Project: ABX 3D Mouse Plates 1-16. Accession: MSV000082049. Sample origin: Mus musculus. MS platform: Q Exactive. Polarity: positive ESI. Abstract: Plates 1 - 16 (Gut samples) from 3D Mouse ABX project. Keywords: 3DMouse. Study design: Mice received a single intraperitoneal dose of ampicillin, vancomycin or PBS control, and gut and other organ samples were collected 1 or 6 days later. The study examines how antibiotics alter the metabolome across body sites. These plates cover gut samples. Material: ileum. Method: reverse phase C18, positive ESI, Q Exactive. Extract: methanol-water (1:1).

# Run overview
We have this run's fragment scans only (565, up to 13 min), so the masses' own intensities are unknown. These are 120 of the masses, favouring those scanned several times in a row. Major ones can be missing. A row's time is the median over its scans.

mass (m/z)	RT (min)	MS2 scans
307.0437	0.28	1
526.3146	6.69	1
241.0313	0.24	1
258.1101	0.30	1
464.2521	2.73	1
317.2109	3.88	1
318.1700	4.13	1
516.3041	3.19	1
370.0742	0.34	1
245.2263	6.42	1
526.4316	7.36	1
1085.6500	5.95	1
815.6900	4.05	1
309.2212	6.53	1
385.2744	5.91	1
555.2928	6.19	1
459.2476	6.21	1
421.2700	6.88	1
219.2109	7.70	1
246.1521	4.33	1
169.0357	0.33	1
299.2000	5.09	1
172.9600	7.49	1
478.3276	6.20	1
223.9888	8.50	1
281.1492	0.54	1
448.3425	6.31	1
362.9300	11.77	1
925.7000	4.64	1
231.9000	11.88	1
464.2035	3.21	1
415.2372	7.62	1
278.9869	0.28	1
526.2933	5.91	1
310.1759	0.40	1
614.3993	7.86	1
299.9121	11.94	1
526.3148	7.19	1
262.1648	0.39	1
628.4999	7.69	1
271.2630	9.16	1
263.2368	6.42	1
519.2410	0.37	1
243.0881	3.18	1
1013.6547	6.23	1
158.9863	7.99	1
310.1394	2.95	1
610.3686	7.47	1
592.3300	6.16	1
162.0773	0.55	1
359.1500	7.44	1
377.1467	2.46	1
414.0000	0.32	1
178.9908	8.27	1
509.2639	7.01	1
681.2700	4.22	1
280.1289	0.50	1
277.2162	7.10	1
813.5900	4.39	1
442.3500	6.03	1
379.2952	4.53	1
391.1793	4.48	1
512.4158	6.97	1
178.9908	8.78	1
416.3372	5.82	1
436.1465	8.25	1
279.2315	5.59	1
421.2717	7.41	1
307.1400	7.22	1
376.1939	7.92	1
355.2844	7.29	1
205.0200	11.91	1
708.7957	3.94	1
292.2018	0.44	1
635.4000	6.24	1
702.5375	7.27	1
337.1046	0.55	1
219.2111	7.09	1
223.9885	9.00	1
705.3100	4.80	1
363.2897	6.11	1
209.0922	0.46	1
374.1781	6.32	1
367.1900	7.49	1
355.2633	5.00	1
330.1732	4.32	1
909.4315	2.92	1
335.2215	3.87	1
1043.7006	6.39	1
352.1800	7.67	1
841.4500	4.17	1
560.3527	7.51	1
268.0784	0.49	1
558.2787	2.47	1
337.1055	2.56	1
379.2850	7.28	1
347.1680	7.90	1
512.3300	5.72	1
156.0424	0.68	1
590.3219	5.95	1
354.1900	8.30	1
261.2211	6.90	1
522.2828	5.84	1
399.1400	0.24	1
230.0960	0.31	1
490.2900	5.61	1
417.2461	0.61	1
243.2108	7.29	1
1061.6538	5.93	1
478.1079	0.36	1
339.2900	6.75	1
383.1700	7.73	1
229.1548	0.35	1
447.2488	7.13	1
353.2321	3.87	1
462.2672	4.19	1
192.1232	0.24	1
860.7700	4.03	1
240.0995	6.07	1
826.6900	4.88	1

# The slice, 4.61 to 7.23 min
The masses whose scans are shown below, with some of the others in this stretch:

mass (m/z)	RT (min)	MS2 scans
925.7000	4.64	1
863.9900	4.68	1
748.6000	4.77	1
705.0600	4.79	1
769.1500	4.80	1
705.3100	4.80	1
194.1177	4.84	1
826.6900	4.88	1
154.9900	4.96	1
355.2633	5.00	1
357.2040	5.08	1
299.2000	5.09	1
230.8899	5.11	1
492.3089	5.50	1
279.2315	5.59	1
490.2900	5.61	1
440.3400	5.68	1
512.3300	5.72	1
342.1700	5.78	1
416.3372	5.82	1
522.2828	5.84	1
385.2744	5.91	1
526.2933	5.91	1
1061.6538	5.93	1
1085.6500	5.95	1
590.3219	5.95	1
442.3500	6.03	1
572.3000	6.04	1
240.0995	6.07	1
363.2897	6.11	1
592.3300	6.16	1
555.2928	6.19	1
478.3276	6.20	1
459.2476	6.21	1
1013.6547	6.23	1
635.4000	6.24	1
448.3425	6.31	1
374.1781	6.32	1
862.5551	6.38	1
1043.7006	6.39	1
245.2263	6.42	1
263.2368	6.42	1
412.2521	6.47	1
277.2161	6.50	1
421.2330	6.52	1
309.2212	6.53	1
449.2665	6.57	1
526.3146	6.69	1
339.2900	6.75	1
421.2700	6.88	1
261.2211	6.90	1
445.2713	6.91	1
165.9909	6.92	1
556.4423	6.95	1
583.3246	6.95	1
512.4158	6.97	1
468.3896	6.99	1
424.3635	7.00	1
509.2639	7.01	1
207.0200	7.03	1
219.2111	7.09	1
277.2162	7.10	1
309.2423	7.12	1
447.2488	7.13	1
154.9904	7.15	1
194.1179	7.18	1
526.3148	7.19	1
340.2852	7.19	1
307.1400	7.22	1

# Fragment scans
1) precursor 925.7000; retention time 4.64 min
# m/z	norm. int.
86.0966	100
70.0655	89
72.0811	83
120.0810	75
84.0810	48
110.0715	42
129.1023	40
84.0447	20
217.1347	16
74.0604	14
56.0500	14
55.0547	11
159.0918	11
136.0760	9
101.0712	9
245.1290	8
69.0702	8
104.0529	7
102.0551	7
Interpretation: Fragments with one fitting formula: 159.0918 C10H11N2+, 136.0760 C8H10NO+, 129.1023 C6H13N2O+, 120.0810 C8H10N+, 110.0715 C5H8N3+, 102.0551 C4H8NO2+, 101.0712 C4H9N2O+, 86.0966 C5H12N+, 84.0810 C5H10N+, 84.0447 C4H6NO+, 74.0604 C3H8NO+, 72.0811 C4H10N+, 70.0655 C4H8N+, 69.0702 C5H9+, 56.0500 C3H6N+, 55.0547 C4H7+. Commonly read as 120.0810 (phenylalanine immonium), 110.0715 (histidine immonium), 86.0966 (leucine or isoleucine immonium), though other structures fit. No formula scored well. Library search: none.

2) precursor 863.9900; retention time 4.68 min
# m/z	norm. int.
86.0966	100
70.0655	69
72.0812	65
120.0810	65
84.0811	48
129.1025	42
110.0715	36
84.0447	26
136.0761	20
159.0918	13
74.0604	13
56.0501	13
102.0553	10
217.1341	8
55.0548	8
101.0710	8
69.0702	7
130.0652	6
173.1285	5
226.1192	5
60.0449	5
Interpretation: Fragments with one fitting formula: 173.1285 C8H17N2O2+, 159.0918 C10H11N2+, 136.0761 C8H10NO+, 130.0652 C9H8N+, 129.1025 C6H13N2O+, 120.0810 C8H10N+, 110.0715 C5H8N3+, 102.0553 C4H8NO2+, 101.0710 C4H9N2O+, 86.0966 C5H12N+, 84.0811 C5H10N+, 84.0447 C4H6NO+, 74.0604 C3H8NO+, 72.0812 C4H10N+, 70.0655 C4H8N+, 69.0702 C5H9+, 60.0449 C2H6NO+, 56.0501 C3H6N+, 55.0548 C4H7+. Commonly read as 136.0761 (tyrosine immonium), 120.0810 (phenylalanine immonium), 110.0715 (histidine immonium), though other structures fit. No formula scored well. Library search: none.

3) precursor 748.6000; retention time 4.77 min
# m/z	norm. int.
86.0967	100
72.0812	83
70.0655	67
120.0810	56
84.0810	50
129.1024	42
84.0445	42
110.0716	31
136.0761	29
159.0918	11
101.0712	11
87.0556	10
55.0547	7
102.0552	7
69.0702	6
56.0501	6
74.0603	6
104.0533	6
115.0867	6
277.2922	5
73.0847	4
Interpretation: Fragments with one fitting formula: 159.0918 C10H11N2+, 136.0761 C8H10NO+, 129.1024 C6H13N2O+, 120.0810 C8H10N+, 115.0867 C5H11N2O+, 110.0716 C5H8N3+, 102.0552 C4H8NO2+, 101.0712 C4H9N2O+, 87.0556 C3H7N2O+, 86.0967 C5H12N+, 84.0810 C5H10N+, 84.0445 C4H6NO+, 74.0603 C3H8NO+, 72.0812 C4H10N+, 70.0655 C4H8N+, 69.0702 C5H9+, 56.0501 C3H6N+, 55.0547 C4H7+. Commonly read as 136.0761 (tyrosine immonium), 120.0810 (phenylalanine immonium), 110.0716 (histidine immonium), though other structures fit. No formula scored well. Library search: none.

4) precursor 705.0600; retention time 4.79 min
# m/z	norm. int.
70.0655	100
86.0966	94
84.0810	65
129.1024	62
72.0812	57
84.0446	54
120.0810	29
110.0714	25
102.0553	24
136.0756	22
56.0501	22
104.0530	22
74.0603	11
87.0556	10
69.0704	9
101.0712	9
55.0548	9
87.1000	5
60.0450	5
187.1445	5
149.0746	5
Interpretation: Fragments with one fitting formula: 136.0756 C8H10NO+, 129.1024 C6H13N2O+, 120.0810 C8H10N+, 110.0714 C5H8N3+, 102.0553 C4H8NO2+, 101.0712 C4H9N2O+, 87.0556 C3H7N2O+, 86.0966 C5H12N+, 84.0810 C5H10N+, 84.0446 C4H6NO+, 74.0603 C3H8NO+, 72.0812 C4H10N+, 70.0655 C4H8N+, 69.0704 C5H9+, 56.0501 C3H6N+, 55.0548 C4H7+. Commonly read as 136.0756 (tyrosine immonium), 120.0810 (phenylalanine immonium), 110.0714 (histidine immonium), though other structures fit. No formula scored well. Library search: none.

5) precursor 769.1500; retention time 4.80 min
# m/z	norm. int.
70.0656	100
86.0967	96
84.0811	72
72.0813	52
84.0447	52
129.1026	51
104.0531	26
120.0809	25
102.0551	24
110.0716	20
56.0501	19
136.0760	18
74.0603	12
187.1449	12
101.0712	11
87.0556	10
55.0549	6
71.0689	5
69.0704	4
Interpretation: Fragments with one fitting formula: 136.0760 C8H10NO+, 129.1026 C6H13N2O+, 120.0809 C8H10N+, 110.0716 C5H8N3+, 102.0551 C4H8NO2+, 101.0712 C4H9N2O+, 87.0556 C3H7N2O+, 86.0967 C5H12N+, 84.0811 C5H10N+, 84.0447 C4H6NO+, 74.0603 C3H8NO+, 72.0813 C4H10N+, 70.0656 C4H8N+, 56.0501 C3H6N+, 55.0549 C4H7+. Commonly read as 136.0760 (tyrosine immonium), 120.0809 (phenylalanine immonium), 110.0716 (histidine immonium), though other structures fit. No formula scored well. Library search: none.

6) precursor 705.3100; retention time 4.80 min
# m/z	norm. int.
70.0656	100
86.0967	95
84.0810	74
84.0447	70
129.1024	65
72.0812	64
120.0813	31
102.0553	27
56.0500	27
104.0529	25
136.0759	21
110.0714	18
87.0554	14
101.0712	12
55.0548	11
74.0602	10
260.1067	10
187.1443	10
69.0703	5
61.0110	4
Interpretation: Fragments with one fitting formula: 136.0759 C8H10NO+, 129.1024 C6H13N2O+, 120.0813 C8H10N+, 110.0714 C5H8N3+, 102.0553 C4H8NO2+, 101.0712 C4H9N2O+, 87.0554 C3H7N2O+, 86.0967 C5H12N+, 84.0810 C5H10N+, 84.0447 C4H6NO+, 74.0602 C3H8NO+, 72.0812 C4H10N+, 70.0656 C4H8N+, 69.0703 C5H9+, 56.0500 C3H6N+, 55.0548 C4H7+. Commonly read as 136.0759 (tyrosine immonium), 120.0813 (phenylalanine immonium), 110.0714 (histidine immonium), though other structures fit. No formula scored well. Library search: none.

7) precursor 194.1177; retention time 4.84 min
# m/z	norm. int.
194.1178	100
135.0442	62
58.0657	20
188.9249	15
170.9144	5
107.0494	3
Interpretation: Tentatively (4-carboxyphenyl)methyl-trimethylazanium, C[N+](C)(C)Cc1ccc(C(=O)O)cc1 or a related isomer (C11H16NO2, [M]+). Confidence 0.51.
Candidates for C11H16NO2 [M]+, with the chance of each:
39% (4-carboxyphenyl)methyl-trimethylazanium, C[N+](C)(C)Cc1ccc(C(=O)O)cc1
3% (3-carboxyphenyl)methyl-trimethylazanium, C[N+](C)(C)Cc1cccc(C(=O)O)c1
58% other
Peak formulas, by exact mass:
58.0657: C3H8N+ loss of C8H8O2
107.0494: C7H7O+ loss of C4H9NO
135.0442: C8H7O2+ loss of C3H9N
194.1178: C11H16NO2+ precursor

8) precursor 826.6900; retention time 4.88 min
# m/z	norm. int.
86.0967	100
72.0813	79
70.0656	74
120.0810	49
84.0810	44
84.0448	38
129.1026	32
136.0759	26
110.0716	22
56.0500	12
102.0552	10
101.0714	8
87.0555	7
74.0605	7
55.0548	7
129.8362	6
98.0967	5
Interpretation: Fragments with one fitting formula: 136.0759 C8H10NO+, 129.1026 C6H13N2O+, 120.0810 C8H10N+, 110.0716 C5H8N3+, 102.0552 C4H8NO2+, 101.0714 C4H9N2O+, 98.0967 C6H12N+, 87.0555 C3H7N2O+, 86.0967 C5H12N+, 84.0810 C5H10N+, 84.0448 C4H6NO+, 74.0605 C3H8NO+, 72.0813 C4H10N+, 70.0656 C4H8N+, 56.0500 C3H6N+, 55.0548 C4H7+. Commonly read as 136.0759 (tyrosine immonium), 120.0810 (phenylalanine immonium), 110.0716 (histidine immonium), though other structures fit. No formula scored well. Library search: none.

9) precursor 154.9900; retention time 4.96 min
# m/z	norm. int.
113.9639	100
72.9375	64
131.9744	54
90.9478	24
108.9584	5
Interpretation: Likely inorganic or metal-containing ion. Confidence 0.80.

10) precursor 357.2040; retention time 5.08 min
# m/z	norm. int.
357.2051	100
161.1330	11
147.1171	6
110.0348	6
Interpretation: Ion formula probably C20H30NaO4+. Confidence 0.81.
Peak formulas, by exact mass:
147.1171: C11H15+
161.1330: C12H17+ loss of C8H13NaO4
357.2051: C20H30NaO4+ precursor

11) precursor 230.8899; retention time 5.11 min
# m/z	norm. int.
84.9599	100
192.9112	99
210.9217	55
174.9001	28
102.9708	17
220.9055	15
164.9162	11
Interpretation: Likely inorganic or metal-containing ion. Confidence 0.80.

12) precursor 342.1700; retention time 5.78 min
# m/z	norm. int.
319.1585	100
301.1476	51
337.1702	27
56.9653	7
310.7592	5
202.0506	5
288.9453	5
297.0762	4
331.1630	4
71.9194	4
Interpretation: Ion formula probably C20H24NO4+. Some main peaks are unassigned, so the spectrum may be mixed.

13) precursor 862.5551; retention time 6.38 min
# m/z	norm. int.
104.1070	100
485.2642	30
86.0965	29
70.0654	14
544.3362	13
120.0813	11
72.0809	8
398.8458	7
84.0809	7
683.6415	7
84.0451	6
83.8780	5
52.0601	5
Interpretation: Fragments with one fitting formula: 120.0813 C8H10N+, 104.1070 C5H14NO+, 86.0965 C5H12N+, 84.0809 C5H10N+, 84.0451 C4H6NO+, 72.0809 C4H10N+, 70.0654 C4H8N+. Commonly read as 104.1070 (choline), 86.0965 (leucine or isoleucine immonium), though other structures fit. No formula scored well. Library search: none.

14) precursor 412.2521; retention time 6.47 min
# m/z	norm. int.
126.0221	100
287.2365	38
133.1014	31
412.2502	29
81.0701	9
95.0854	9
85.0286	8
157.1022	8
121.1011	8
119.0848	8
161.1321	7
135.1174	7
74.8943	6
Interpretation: A weak lead: FA 20:4 amide of taurine, C22H37NO4S, [M+H]+. Confidence 0.66.
Peak formulas, by exact mass:
81.0701: C6H9+
85.0286: C4H5O2+
95.0854: C7H11+
119.0848: C9H11+
121.1011: C9H13+
126.0221: C2H8NO3S+
133.1014: C10H13+
135.1174: C10H15+
157.1022: C12H13+
161.1321: C12H17+
287.2365: C20H31O+ loss of C2H7NO3S
412.2502: C22H38NO4S+ precursor

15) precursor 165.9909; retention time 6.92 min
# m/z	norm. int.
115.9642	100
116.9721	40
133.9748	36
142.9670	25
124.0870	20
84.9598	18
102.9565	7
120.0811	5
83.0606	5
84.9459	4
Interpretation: Likely inorganic or metal-containing ion. Confidence 0.80.

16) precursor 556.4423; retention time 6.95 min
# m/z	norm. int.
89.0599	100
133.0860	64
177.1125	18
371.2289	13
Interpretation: [M+NH4]+ of C28H58O9; probably Octaethylene glycol monododecyl ether, CCCCCCCCCCCCOCCOCCOCCOCCOCCOCCOCCOCCO or a near isomer. Confidence 0.74. Likely class: Organooxygen compounds.
Peak formulas, by exact mass:
89.0599: C4H9O2+
133.0860: C6H13O3+
177.1125: C8H17O4+
371.2289: C16H35O9+ loss of C12H27N

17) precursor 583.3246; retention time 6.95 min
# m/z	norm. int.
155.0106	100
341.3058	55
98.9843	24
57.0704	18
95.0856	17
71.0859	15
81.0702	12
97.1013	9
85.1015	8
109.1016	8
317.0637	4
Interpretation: Probably LPI 18:0, C27H53O12P, as [M+H-H2O]+. Confidence 0.81.
Peak formulas, by exact mass:
57.0704: C4H9+
71.0859: C5H11+
81.0702: C6H9+
85.1015: C6H13+
95.0856: C7H11+
97.1013: C7H13+
98.9843: H4O4P+
109.1016: C8H13+
155.0106: C3H8O5P+
317.0637: C9H18O10P+
341.3058: C21H41O3+

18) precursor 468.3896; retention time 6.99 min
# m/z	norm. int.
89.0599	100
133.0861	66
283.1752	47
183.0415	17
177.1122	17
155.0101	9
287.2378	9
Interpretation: Likely formula C24H50O7 ([M+NH4]+, ion C24H54NO7+). Confidence 0.87. Likely class: Organooxygen compounds.
Candidates for C24H50O7 [M+NH4]+, with the chance of each:
15% Hexaethylene glycol monododecyl ether, CCCCCCCCCCCCOCCOCCOCCOCCOCCOCCO
5% CCCCCCCCCCC(C)OCCOCCOCCOCCOCCOCCO (in silico)
4% CCCCCCCC(CCCC)OCCOCCOCCOCCOCCOCCO
76% other
Peak formulas, by exact mass:
283.1752: C12H27O7+ loss of C12H27N

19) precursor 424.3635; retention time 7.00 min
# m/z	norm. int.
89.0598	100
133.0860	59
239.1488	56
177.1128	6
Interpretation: [M+NH4]+ of C22H46O6; probably Laureth-5, CCCCCCCCCCCCOCCOCCOCCOCCOCCO or a near isomer. Confidence 0.77. Likely class: Organooxygen compounds.
Candidates for C22H46O6 [M+NH4]+, with the chance of each:
48% Laureth-5, CCCCCCCCCCCCOCCOCCOCCOCCOCCO
17% CCCCCCCCCCC(C)OCCOCCOCCOCCOCCO
9% CCCCCCCCCC(CC)OCCOCCOCCOCCOCCO
4% CCCCCCCC(CCCC)OCCOCCOCCOCCOCCO
22% other
Peak formulas, by exact mass:
239.1488: C10H23O6+ loss of C12H27N

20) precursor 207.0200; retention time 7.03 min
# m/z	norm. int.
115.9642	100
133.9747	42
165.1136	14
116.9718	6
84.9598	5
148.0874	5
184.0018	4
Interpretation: Likely inorganic or metal-containing ion. A better scan would help confirm this. Confidence 0.78.

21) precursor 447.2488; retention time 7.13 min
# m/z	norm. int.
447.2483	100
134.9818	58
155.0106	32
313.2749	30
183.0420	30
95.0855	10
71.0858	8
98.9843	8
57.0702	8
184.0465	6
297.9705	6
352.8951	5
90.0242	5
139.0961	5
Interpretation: Tentatively CCCCCCCCCCCCCCCC(=O)OCC(O)COP(=O)(O)OC or a related isomer (C20H41O7P, [M+Na]+). Confidence 0.61.
Peak formulas, by exact mass:
57.0702: C4H9+
71.0858: C5H11+
95.0855: C7H11+
134.9818: CH5NaO4P+
313.2749: C19H37O3+ loss of CH4NaO4P
447.2483: C20H41NaO7P+ precursor

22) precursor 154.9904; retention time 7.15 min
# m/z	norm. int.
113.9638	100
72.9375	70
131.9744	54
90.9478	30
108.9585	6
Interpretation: Likely inorganic or metal-containing ion. Confidence 0.80.

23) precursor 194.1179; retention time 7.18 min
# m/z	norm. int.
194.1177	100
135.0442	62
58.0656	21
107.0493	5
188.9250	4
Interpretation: Tentatively (4-carboxyphenyl)methyl-trimethylazanium, C[N+](C)(C)Cc1ccc(C(=O)O)cc1 (C11H16NO2, [M]+). Confidence 0.57.
Candidates for C11H16NO2 [M]+, with the chance of each:
57% (4-carboxyphenyl)methyl-trimethylazanium, C[N+](C)(C)Cc1ccc(C(=O)O)cc1
6% (3-carboxyphenyl)methyl-trimethylazanium, C[N+](C)(C)Cc1cccc(C(=O)O)c1
37% other
Peak formulas, by exact mass:
58.0656: C3H8N+ loss of C8H8O2
107.0493: C7H7O+ loss of C4H9NO
135.0442: C8H7O2+ loss of C3H9N
194.1177: C11H16NO2+ precursor

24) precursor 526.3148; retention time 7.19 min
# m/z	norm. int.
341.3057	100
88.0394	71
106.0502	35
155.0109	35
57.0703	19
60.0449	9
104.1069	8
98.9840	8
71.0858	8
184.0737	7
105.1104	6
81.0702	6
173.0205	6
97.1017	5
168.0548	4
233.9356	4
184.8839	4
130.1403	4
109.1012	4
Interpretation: A weak lead: LPS 18:0, C24H48NO9P, [M+H]+. Confidence 0.90.
Peak formulas, by exact mass:
57.0703: C4H9+
60.0449: C2H6NO+
71.0858: C5H11+
81.0702: C6H9+
88.0394: C3H6NO2+
97.1017: C7H13+
98.9840: H4O4P+
104.1069: C5H14NO+
106.0502: C3H8NO3+
109.1012: C8H13+
155.0109: C3H8O5P+
173.0205: C3H10O6P+
184.0737: C5H15NO4P+
341.3057: C21H41O3+ loss of C3H8NO6P

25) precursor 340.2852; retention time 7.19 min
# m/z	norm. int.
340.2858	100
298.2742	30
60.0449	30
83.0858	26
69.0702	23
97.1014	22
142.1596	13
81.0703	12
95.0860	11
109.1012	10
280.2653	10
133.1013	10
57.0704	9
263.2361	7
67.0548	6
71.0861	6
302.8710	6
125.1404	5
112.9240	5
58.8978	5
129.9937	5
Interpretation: Likely formula C20H37NO3 ([M+H]+, ion C20H38NO3+). Confidence 0.76. Likely class: Fatty Acyls.
Peak formulas, by exact mass:
57.0704: C4H9+
60.0449: C2H6NO+
67.0548: C5H7+
69.0702: C5H9+
71.0861: C5H11+
81.0703: C6H9+
83.0858: C6H11+
95.0860: C7H11+
97.1014: C7H13+
109.1012: C8H13+
133.1013: C10H13+
142.1596: C9H20N+ loss of C11H18O3
298.2742: C18H36NO2+ loss of C2H2O
340.2858: C20H38NO3+ precursor

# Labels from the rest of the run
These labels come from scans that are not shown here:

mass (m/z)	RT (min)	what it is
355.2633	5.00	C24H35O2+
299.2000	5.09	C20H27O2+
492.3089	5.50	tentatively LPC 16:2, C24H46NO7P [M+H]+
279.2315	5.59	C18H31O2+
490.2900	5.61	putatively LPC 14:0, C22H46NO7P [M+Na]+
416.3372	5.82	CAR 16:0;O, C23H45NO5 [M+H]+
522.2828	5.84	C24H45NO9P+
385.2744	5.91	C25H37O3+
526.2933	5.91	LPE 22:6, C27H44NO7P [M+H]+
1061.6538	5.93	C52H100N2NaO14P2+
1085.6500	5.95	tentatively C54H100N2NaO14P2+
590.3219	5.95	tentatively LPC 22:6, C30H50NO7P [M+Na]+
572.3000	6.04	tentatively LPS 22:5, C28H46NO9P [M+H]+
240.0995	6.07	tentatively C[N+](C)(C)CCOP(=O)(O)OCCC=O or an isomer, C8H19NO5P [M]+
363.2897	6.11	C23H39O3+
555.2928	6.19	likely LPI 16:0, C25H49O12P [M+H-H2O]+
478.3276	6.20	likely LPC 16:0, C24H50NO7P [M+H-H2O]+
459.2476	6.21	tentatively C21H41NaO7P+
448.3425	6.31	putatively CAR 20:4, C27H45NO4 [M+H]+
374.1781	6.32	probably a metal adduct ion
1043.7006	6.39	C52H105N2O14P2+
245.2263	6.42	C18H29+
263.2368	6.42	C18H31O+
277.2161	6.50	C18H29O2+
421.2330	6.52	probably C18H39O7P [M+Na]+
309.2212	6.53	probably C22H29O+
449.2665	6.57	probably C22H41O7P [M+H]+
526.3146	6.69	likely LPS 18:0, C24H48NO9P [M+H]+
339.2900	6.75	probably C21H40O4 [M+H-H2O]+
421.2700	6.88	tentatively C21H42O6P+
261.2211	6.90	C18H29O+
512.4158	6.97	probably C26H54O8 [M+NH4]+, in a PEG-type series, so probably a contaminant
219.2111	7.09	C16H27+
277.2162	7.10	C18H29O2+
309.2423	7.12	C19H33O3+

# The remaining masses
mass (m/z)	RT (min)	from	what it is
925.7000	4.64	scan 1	unassigned
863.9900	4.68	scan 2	unassigned
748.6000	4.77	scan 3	unassigned
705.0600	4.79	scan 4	unassigned
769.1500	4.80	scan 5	unassigned
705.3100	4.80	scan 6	unassigned
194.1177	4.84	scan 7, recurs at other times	tentatively (4-carboxyphenyl)methyl-trimethylazanium or an isomer, C11H16NO2 [M]+, usually a lab contaminant (perhaps background, or a peak's tail)
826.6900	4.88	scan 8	unassigned
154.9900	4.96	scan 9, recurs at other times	probably an inorganic or metal-containing ion (perhaps background, or a peak's tail)
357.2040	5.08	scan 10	tentatively C20H30NaO4+
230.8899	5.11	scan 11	probably an inorganic or metal-containing ion
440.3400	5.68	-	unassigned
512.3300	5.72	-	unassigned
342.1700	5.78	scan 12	tentatively C20H24NO4+ (the spectrum may be mixed)
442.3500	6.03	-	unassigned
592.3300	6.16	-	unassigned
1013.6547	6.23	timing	probably [2M+Na]+ of the molecule that gives 478.3276 (likely LPC 16:0)
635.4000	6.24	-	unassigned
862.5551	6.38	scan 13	unassigned
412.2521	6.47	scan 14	tentatively FA 20:4 amide of taurine, C22H37NO4S [M+H]+
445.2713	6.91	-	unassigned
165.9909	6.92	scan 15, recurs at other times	probably an inorganic or metal-containing ion (perhaps background, or a peak's tail)
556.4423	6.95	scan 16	likely Octaethylene glycol monododecyl ether or an isomer, C28H58O9 [M+NH4]+, usually a lab contaminant
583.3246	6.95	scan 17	likely LPI 18:0, C27H53O12P [M+H-H2O]+
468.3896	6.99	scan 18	probably C24H50O7 [M+NH4]+, in a PEG-type series, so probably a contaminant
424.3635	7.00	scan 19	likely Laureth-5 or an isomer, C22H46O6 [M+NH4]+, usually a lab contaminant
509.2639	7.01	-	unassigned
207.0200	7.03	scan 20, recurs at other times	probably an inorganic or metal-containing ion (perhaps background, or a peak's tail)
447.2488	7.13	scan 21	tentatively CCCCCCCCCCCCCCCC(=O)OCC(O)COP(=O)(O)OC or an isomer, C20H41O7P [M+Na]+
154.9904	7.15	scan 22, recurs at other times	probably an inorganic or metal-containing ion (perhaps background, or a peak's tail)
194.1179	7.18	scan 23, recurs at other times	tentatively (4-carboxyphenyl)methyl-trimethylazanium, C11H16NO2 [M]+, usually a lab contaminant (perhaps background, or a peak's tail)
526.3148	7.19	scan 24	tentatively LPS 18:0, C24H48NO9P [M+H]+
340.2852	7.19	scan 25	probably C20H37NO3 [M+H]+
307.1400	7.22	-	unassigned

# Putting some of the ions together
- At 6.20 min, 2 masses probably come from one molecule, likely LPC 16:0 (C24H50NO7P): 478.3276 [M+H-H2O]+ and 1013.6547 [2M+Na]+.